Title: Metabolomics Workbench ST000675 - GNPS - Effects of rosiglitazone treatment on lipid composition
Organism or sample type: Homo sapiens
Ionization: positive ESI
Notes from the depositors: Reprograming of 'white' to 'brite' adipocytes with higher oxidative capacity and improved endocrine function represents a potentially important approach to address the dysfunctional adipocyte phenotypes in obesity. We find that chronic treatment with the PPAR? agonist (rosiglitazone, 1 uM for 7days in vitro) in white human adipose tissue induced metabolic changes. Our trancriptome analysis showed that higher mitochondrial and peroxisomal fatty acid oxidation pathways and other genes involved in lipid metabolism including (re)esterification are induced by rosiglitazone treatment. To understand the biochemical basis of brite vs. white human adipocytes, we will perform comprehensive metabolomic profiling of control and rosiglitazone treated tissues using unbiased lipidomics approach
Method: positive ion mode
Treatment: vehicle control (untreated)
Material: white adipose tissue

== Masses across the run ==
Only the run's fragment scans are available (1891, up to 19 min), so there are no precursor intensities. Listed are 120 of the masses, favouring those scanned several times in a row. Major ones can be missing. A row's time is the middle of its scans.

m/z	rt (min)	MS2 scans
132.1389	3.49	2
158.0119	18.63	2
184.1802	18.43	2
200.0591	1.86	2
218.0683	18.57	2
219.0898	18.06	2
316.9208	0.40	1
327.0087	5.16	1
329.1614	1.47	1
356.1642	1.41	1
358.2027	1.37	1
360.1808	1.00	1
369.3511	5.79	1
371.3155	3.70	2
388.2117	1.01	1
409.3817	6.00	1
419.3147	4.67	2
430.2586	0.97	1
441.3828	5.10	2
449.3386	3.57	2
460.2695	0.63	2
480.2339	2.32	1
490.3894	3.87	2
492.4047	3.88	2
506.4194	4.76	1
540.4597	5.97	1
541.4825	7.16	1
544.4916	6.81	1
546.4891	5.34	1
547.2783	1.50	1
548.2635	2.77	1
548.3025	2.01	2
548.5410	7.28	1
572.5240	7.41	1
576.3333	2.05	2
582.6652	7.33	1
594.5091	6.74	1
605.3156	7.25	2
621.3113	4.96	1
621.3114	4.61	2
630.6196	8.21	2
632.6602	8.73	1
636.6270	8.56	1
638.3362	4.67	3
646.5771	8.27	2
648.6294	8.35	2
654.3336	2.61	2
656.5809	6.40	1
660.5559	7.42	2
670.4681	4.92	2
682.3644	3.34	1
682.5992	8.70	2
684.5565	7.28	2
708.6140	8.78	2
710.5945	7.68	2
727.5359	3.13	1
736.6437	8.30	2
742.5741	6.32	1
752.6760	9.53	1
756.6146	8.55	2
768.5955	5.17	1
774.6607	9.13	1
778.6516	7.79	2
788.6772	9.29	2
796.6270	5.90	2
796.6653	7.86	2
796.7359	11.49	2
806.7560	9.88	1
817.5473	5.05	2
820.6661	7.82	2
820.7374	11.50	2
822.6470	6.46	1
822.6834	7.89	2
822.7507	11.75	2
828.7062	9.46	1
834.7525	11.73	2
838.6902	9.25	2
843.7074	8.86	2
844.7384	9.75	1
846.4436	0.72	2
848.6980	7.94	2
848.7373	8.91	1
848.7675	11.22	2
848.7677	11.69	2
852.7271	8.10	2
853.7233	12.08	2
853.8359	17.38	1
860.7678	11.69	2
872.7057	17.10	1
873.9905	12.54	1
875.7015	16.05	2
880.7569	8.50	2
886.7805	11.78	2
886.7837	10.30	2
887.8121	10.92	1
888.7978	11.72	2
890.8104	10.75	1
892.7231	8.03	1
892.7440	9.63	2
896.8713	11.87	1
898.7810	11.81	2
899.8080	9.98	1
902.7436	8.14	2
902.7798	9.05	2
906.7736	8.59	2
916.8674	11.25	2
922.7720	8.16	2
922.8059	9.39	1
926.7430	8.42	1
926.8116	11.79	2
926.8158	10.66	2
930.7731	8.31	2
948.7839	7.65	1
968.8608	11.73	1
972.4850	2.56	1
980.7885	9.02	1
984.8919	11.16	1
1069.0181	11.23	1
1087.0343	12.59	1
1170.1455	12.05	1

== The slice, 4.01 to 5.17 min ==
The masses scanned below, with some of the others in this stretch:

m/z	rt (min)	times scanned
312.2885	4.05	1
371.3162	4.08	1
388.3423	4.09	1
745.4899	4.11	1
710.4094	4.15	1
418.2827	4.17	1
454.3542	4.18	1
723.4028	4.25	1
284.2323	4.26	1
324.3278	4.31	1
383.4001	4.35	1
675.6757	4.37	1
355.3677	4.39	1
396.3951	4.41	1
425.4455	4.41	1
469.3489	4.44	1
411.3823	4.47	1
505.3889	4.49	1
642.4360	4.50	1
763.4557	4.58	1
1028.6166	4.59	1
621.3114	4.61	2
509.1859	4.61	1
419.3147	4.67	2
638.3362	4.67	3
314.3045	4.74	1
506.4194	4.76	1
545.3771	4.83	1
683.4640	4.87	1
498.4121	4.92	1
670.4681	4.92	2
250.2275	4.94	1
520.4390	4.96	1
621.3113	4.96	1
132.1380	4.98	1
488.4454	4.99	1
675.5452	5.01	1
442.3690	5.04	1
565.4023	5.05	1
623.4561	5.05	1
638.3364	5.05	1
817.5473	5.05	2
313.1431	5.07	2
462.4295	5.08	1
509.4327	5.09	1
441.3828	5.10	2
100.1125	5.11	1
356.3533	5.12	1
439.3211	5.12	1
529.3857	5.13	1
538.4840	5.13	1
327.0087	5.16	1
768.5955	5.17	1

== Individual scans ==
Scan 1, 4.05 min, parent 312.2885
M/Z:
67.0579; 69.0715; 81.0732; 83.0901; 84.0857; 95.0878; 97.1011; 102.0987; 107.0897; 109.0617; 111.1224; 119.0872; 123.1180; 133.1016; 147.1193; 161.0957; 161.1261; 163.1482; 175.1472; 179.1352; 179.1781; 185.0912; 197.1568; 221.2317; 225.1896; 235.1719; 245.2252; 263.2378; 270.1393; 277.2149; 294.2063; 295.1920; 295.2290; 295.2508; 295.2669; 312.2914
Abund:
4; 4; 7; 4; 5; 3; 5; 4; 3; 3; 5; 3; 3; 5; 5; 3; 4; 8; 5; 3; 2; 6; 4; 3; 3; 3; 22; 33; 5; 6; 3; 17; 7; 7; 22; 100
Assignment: Ion formula probably C19H38NO2+. This scan alone may not settle the call.

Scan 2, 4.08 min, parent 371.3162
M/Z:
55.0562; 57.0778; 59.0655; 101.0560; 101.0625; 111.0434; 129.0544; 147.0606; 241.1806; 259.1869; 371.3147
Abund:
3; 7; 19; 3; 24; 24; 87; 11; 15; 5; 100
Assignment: Tentatively Di(2-ethylhexyl) adipate, CCCCC(CC)COC(=O)CCCCC(=O)OCC(CC)CCCC (C22H42O4, [M+H]+).
Candidates for C22H42O4 [M+H]+, with the chance of each: Di(2-ethylhexyl) adipate, CCCCC(CC)COC(=O)CCCCC(=O)OCC(CC)CCCC: 65%; Dioctyl adipate, CCCCCCCCOC(=O)CCCCC(=O)OCCCCCCCC: 10%; not listed: 25%
Annotated peaks: 371.3147: C22H43O4+ (precursor); 241.1806: C14H25O3+; 129.0544: C6H9O3+; 111.0434: C6H7O2+

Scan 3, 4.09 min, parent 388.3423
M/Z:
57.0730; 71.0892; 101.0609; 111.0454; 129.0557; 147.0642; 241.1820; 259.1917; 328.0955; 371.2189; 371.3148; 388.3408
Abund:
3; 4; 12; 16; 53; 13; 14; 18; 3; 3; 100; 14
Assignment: Comes out with scan 2, and the two masses fit one molecule, C22H42O4, as [M+H]+ there and [M+NH4]+ here. [M+NH4]+ of C22H42O4, probably Di(2-ethylhexyl) adipate, CCCCC(CC)COC(=O)CCCCC(=O)OCC(CC)CCCC.
Candidates for C22H42O4 [M+NH4]+, with the chance of each: Di(2-ethylhexyl) adipate, CCCCC(CC)COC(=O)CCCCC(=O)OCC(CC)CCCC: 85%; Dioctyl adipate, CCCCCCCCOC(=O)CCCCC(=O)OCCCCCCCC: 7%; not listed: 8%
Annotated peaks: 388.3408: C22H46NO4+ (precursor); 371.3148: C22H43O4+; 259.1917: C14H27O4+ from *OC(=O)CCCCC(=O)OCC(CC)CCCC; 147.0642: C6H11O4+; 129.0557: C6H9O3+; 111.0454: C6H7O2+; 101.0609: C5H9O2+

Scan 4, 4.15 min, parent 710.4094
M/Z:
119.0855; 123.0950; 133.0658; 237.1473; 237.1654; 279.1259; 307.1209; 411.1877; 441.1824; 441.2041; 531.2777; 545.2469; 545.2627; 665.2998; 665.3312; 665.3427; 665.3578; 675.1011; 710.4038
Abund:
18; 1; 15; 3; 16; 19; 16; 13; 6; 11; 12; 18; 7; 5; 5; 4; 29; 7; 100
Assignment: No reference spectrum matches. Formula candidates: C37H60NO12+ 0.11. Precursor loses C2H7N to 665.3578.

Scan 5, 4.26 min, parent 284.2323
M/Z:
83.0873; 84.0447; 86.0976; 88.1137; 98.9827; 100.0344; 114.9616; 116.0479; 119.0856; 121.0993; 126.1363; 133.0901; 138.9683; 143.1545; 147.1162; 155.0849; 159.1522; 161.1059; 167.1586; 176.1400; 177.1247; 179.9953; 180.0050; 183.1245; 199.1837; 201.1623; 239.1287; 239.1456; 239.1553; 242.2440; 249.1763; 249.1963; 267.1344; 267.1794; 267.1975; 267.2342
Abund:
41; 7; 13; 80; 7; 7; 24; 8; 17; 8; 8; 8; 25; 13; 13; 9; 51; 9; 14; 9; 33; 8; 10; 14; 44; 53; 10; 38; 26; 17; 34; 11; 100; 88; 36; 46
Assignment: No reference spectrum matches. No confident formula. Precursor loses H2O + NH3 to 249.1963. By mass alone: 143.1545 C8H19N2+, 88.1137 C5H14N+, 86.0976 C5H12N+, 84.0447 C4H6NO+, 83.0873 C6H11+.

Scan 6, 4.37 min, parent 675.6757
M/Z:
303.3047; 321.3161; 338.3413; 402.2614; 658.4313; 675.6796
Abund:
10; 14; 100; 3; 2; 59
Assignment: Composition C44H87N2O2+; not identified further. Class: Fatty Acyls.
Annotated peaks: 675.6796: C44H87N2O2+ (precursor); 338.3413: C22H44NO+; 321.3161: C22H41O+; 303.3047: C22H39+

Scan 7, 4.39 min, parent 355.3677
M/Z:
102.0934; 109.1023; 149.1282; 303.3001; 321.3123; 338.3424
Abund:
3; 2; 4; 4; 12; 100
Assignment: Composition C22H47N2O+; not identified further.
Annotated peaks: 338.3424: C22H44NO+

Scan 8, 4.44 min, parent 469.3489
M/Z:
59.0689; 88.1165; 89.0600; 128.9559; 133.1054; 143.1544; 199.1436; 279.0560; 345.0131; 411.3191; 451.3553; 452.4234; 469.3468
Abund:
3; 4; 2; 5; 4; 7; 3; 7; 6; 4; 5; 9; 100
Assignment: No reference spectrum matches. No confident formula. By mass alone: 143.1544 C8H19N2+, 89.0600 C4H9O2+. Possible markers: 89.0600 (polyethylene glycol unit).

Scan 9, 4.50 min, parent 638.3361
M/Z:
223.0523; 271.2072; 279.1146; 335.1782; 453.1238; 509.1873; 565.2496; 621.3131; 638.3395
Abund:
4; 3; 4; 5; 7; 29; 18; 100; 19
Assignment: Ion formula probably C33H54NO7P2+.
Candidates for C33H50O7P2 [M+NH4]+, with the chance of each: CC(C)(C)c1ccc(OP2OCC3(CO2)COP(=O)(Oc2ccc(C(C)(C)C)cc2C(C)(C)C)OC3)c(C(C)(C)C)c1: 38%; not listed: 62%
Annotated peaks: 638.3395: C33H54NO7P2+ (precursor); 621.3131: C33H51O7P2+; 565.2496: C29H43O7P2+; 509.1873: C25H35O7P2+; 453.1238: C21H27O7P2+

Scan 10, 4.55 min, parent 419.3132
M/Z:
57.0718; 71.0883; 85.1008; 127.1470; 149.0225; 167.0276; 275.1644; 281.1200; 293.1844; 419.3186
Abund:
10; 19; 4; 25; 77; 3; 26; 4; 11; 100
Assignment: Likely Diisononyl phthalate, CC(C)CCCCCCOC(=O)c1ccccc1C(=O)OCCCCCCC(C)C or a close isomer (C26H42O4, [M+H]+).
Annotated peaks: 419.3186: C26H43O4+ (precursor); 275.1644: C17H23O3+; 149.0225: C8H5O3+; 127.1470: C9H19+; 85.1008: C6H13+

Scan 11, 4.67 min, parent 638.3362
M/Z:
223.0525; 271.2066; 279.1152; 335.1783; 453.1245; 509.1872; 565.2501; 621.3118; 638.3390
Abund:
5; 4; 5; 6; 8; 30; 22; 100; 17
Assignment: Ion formula probably C33H54NO7P2+.
Candidates for C33H50O7P2 [M+NH4]+, with the chance of each: CC(C)(C)c1ccc(OP2OCC3(CO2)COP(=O)(Oc2ccc(C(C)(C)C)cc2C(C)(C)C)OC3)c(C(C)(C)C)c1: 38%; not listed: 62%
Annotated peaks: 638.3390: C33H54NO7P2+ (precursor); 621.3118: C33H51O7P2+; 565.2501: C29H43O7P2+; 509.1872: C25H35O7P2+; 453.1245: C21H27O7P2+

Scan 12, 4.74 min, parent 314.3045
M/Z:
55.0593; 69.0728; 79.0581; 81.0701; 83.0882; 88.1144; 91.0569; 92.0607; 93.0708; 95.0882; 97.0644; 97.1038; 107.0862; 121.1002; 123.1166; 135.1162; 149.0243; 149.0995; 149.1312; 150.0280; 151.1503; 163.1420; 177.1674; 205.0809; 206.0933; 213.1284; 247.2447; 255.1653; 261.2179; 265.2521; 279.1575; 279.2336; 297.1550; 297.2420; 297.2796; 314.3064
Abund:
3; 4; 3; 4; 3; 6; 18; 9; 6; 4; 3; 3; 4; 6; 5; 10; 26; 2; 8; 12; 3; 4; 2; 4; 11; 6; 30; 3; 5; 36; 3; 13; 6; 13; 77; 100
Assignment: Composition C19H40NO2+; not identified further.
Annotated peaks: 314.3064: C19H40NO2+ (precursor); 297.2796: C19H37O2+; 265.2521: C18H33O+; 247.2447: C18H31+; 149.1312: C11H17+; 135.1162: C10H15+; 123.1166: C9H15+; 121.1002: C9H13+; 107.0862: C8H11+; 93.0708: C7H9+; 81.0701: C6H9+

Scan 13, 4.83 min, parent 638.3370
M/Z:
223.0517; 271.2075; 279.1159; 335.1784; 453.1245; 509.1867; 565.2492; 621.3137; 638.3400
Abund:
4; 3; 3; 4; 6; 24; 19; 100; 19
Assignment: Ion formula probably C33H54NO7P2+.
Candidates for C33H50O7P2 [M+NH4]+, with the chance of each: CC(C)(C)c1ccc(OP2OCC3(CO2)COP(=O)(Oc2ccc(C(C)(C)C)cc2C(C)(C)C)OC3)c(C(C)(C)C)c1: 38%; not listed: 62%
Annotated peaks: 638.3400: C33H54NO7P2+ (precursor); 621.3137: C33H51O7P2+; 565.2492: C29H43O7P2+; 509.1867: C25H35O7P2+; 453.1245: C21H27O7P2+

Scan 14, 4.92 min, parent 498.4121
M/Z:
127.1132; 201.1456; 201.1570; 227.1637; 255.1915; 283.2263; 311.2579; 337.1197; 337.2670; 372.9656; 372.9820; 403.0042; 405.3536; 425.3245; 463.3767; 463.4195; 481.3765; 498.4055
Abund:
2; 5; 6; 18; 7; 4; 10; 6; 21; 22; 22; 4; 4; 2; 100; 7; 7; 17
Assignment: Ion formula probably C29H56NO5+.
Annotated peaks: 463.3767: C29H51O4+; 311.2579: C19H35O3+; 227.1637: C13H23O3+

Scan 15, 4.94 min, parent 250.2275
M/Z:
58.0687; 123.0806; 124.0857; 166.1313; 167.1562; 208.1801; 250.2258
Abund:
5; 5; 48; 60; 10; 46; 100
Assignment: Likely formula C15H27N3 ([M+H]+, ion C15H28N3+).
Annotated peaks: 250.2258: C15H28N3+ (precursor); 208.1801: C12H22N3+; 167.1562: C10H19N2+; 124.0857: C6H10N3+

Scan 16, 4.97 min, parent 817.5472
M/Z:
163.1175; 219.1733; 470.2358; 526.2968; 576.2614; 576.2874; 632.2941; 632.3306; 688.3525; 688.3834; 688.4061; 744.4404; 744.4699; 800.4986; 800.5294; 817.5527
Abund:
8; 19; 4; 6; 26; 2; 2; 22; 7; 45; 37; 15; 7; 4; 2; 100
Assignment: Ion formula probably C48H73N4O7+. This scan alone may not settle the call.
Annotated peaks: 817.5527: C48H73N4O7+ (precursor); 800.5294: C48H70N3O7+; 632.3306: C36H46N3O7+; 470.2358: C30H32NO4+; 163.1175: C5H15N4O2+

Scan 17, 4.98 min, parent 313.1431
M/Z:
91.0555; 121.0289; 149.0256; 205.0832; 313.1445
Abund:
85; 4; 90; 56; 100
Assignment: Composition C19H21O4+; not identified further. This scan alone may not settle the call.

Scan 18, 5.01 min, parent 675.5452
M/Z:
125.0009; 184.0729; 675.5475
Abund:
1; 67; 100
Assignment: Likely formula C37H75N2O6P ([M+H]+, ion C37H76N2O6P+).
Annotated peaks: 675.5475: C37H76N2O6P+ (precursor); 184.0729: C5H15NO4P+

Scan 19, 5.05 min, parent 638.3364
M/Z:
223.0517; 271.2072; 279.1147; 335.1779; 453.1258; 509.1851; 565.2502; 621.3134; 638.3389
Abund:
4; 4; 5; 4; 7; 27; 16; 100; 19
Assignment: Ion formula probably C33H54NO7P2+.
Candidates for C33H50O7P2 [M+NH4]+, with the chance of each: CC(C)(C)c1ccc(OP2OCC3(CO2)COP(=O)(Oc2ccc(C(C)(C)C)cc2C(C)(C)C)OC3)c(C(C)(C)C)c1: 38%; not listed: 62%
Annotated peaks: 638.3389: C33H54NO7P2+ (precursor); 621.3134: C33H51O7P2+; 565.2502: C29H43O7P2+; 509.1851: C25H35O7P2+; 453.1258: C21H27O7P2+

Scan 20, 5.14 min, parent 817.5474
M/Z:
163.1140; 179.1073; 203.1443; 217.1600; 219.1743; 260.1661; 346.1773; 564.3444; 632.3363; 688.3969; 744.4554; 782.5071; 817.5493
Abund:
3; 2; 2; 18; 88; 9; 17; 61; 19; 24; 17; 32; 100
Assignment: Likely formula C48H69N3O7 ([M+NH4]+, ion C48H73N4O7+).
Candidates for C48H69N3O7 [M+NH4]+, with the chance of each: CC(C)(C)c1cc(Cn2c(=O)n(Cc3cc(C(C)(C)C)c(O)c(C(C)(C)C)c3)c(=O)n(C(O)c3cc(C(C)(C)C)c(O)c(C(C)(C)C)c3)c2=O)cc(C(C)(C)C)c1O (in silico): 12%; CC(C)(C)c1cc(Cn2c(=O)n(Cc3cc(C(C)(C)C)c(O)c(C(C)(C)C)c3)c(=O)n(Cc3cc(C(C)(C)C)c(O)c(C(C)(C)CO)c3)c2=O)cc(C(C)(C)C)c1O (in silico): 4%; not listed: 84%
Annotated peaks: 817.5493: C48H73N4O7+ (precursor); 782.5071: C48H68N3O6+; 744.4554: C44H62N3O7+; 688.3969: C40H54N3O7+; 632.3363: C36H46N3O7+; 564.3444: C33H46N3O5+; 260.1661: C16H22NO2+; 219.1743: C15H23O+; 217.1600: C15H21O+

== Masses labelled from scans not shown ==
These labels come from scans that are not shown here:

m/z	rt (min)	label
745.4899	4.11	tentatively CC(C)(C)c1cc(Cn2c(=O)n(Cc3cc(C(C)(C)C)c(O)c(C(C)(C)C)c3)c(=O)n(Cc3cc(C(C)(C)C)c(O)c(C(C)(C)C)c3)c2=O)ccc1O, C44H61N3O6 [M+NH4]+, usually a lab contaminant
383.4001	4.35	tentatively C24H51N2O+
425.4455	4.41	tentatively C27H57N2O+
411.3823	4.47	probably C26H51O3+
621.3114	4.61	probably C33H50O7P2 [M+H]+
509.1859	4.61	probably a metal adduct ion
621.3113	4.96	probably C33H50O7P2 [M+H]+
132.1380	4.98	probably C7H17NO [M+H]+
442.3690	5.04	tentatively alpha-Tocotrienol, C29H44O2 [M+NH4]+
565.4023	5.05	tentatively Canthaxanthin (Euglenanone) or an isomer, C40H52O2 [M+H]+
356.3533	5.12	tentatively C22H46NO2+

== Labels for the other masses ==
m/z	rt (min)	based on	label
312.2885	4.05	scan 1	tentatively C19H38NO2+
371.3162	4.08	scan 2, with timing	probably [M+H]+ of the molecule that gives 388.3423 (likely Di(2-ethylhexyl) adipate), usually a lab contaminant
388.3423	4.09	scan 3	likely Di(2-ethylhexyl) adipate, C22H42O4 [M+NH4]+, usually a lab contaminant
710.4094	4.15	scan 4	unlabelled
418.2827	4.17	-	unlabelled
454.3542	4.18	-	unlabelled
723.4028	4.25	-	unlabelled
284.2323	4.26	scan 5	unlabelled
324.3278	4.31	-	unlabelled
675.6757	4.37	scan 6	C44H87N2O2+
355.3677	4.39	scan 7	C22H47N2O+
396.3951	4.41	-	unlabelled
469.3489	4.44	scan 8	unlabelled
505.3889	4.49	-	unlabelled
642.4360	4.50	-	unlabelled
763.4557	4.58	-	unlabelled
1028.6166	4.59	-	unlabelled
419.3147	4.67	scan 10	likely Diisononyl phthalate or an isomer, C26H42O4 [M+H]+, usually a lab contaminant
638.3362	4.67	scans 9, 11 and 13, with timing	probably [M+NH4]+ of the molecule that gives 621.3114 (C33H50O7P2)
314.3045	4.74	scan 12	C19H40NO2+
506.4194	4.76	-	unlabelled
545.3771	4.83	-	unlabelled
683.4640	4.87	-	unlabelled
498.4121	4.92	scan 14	tentatively C29H56NO5+
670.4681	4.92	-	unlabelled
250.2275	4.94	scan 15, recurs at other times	probably C15H27N3 [M+H]+ (perhaps background, or a peak's tail)
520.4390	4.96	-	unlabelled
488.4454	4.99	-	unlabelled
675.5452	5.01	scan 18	probably C37H75N2O6P [M+H]+
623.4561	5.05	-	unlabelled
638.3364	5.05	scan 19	tentatively C33H54NO7P2+
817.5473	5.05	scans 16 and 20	probably C48H69N3O7 [M+NH4]+
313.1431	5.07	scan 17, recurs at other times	probably C19H21O4+ (perhaps background, or a peak's tail)
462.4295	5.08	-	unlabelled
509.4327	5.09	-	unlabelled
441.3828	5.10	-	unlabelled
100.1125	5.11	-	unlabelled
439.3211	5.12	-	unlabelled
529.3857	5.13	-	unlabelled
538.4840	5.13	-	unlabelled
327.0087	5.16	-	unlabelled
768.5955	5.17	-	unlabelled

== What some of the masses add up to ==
- At 4.09 min, 2 masses probably come from one molecule, likely Di(2-ethylhexyl) adipate (C22H42O4), usually a lab contaminant: 388.3423 [M+NH4]+ and 371.3162 [M+H]+.
- At 4.61 min, 2 masses probably come from one molecule, C33H50O7P2: 621.3114 [M+H]+ and 638.3362 [M+NH4]+.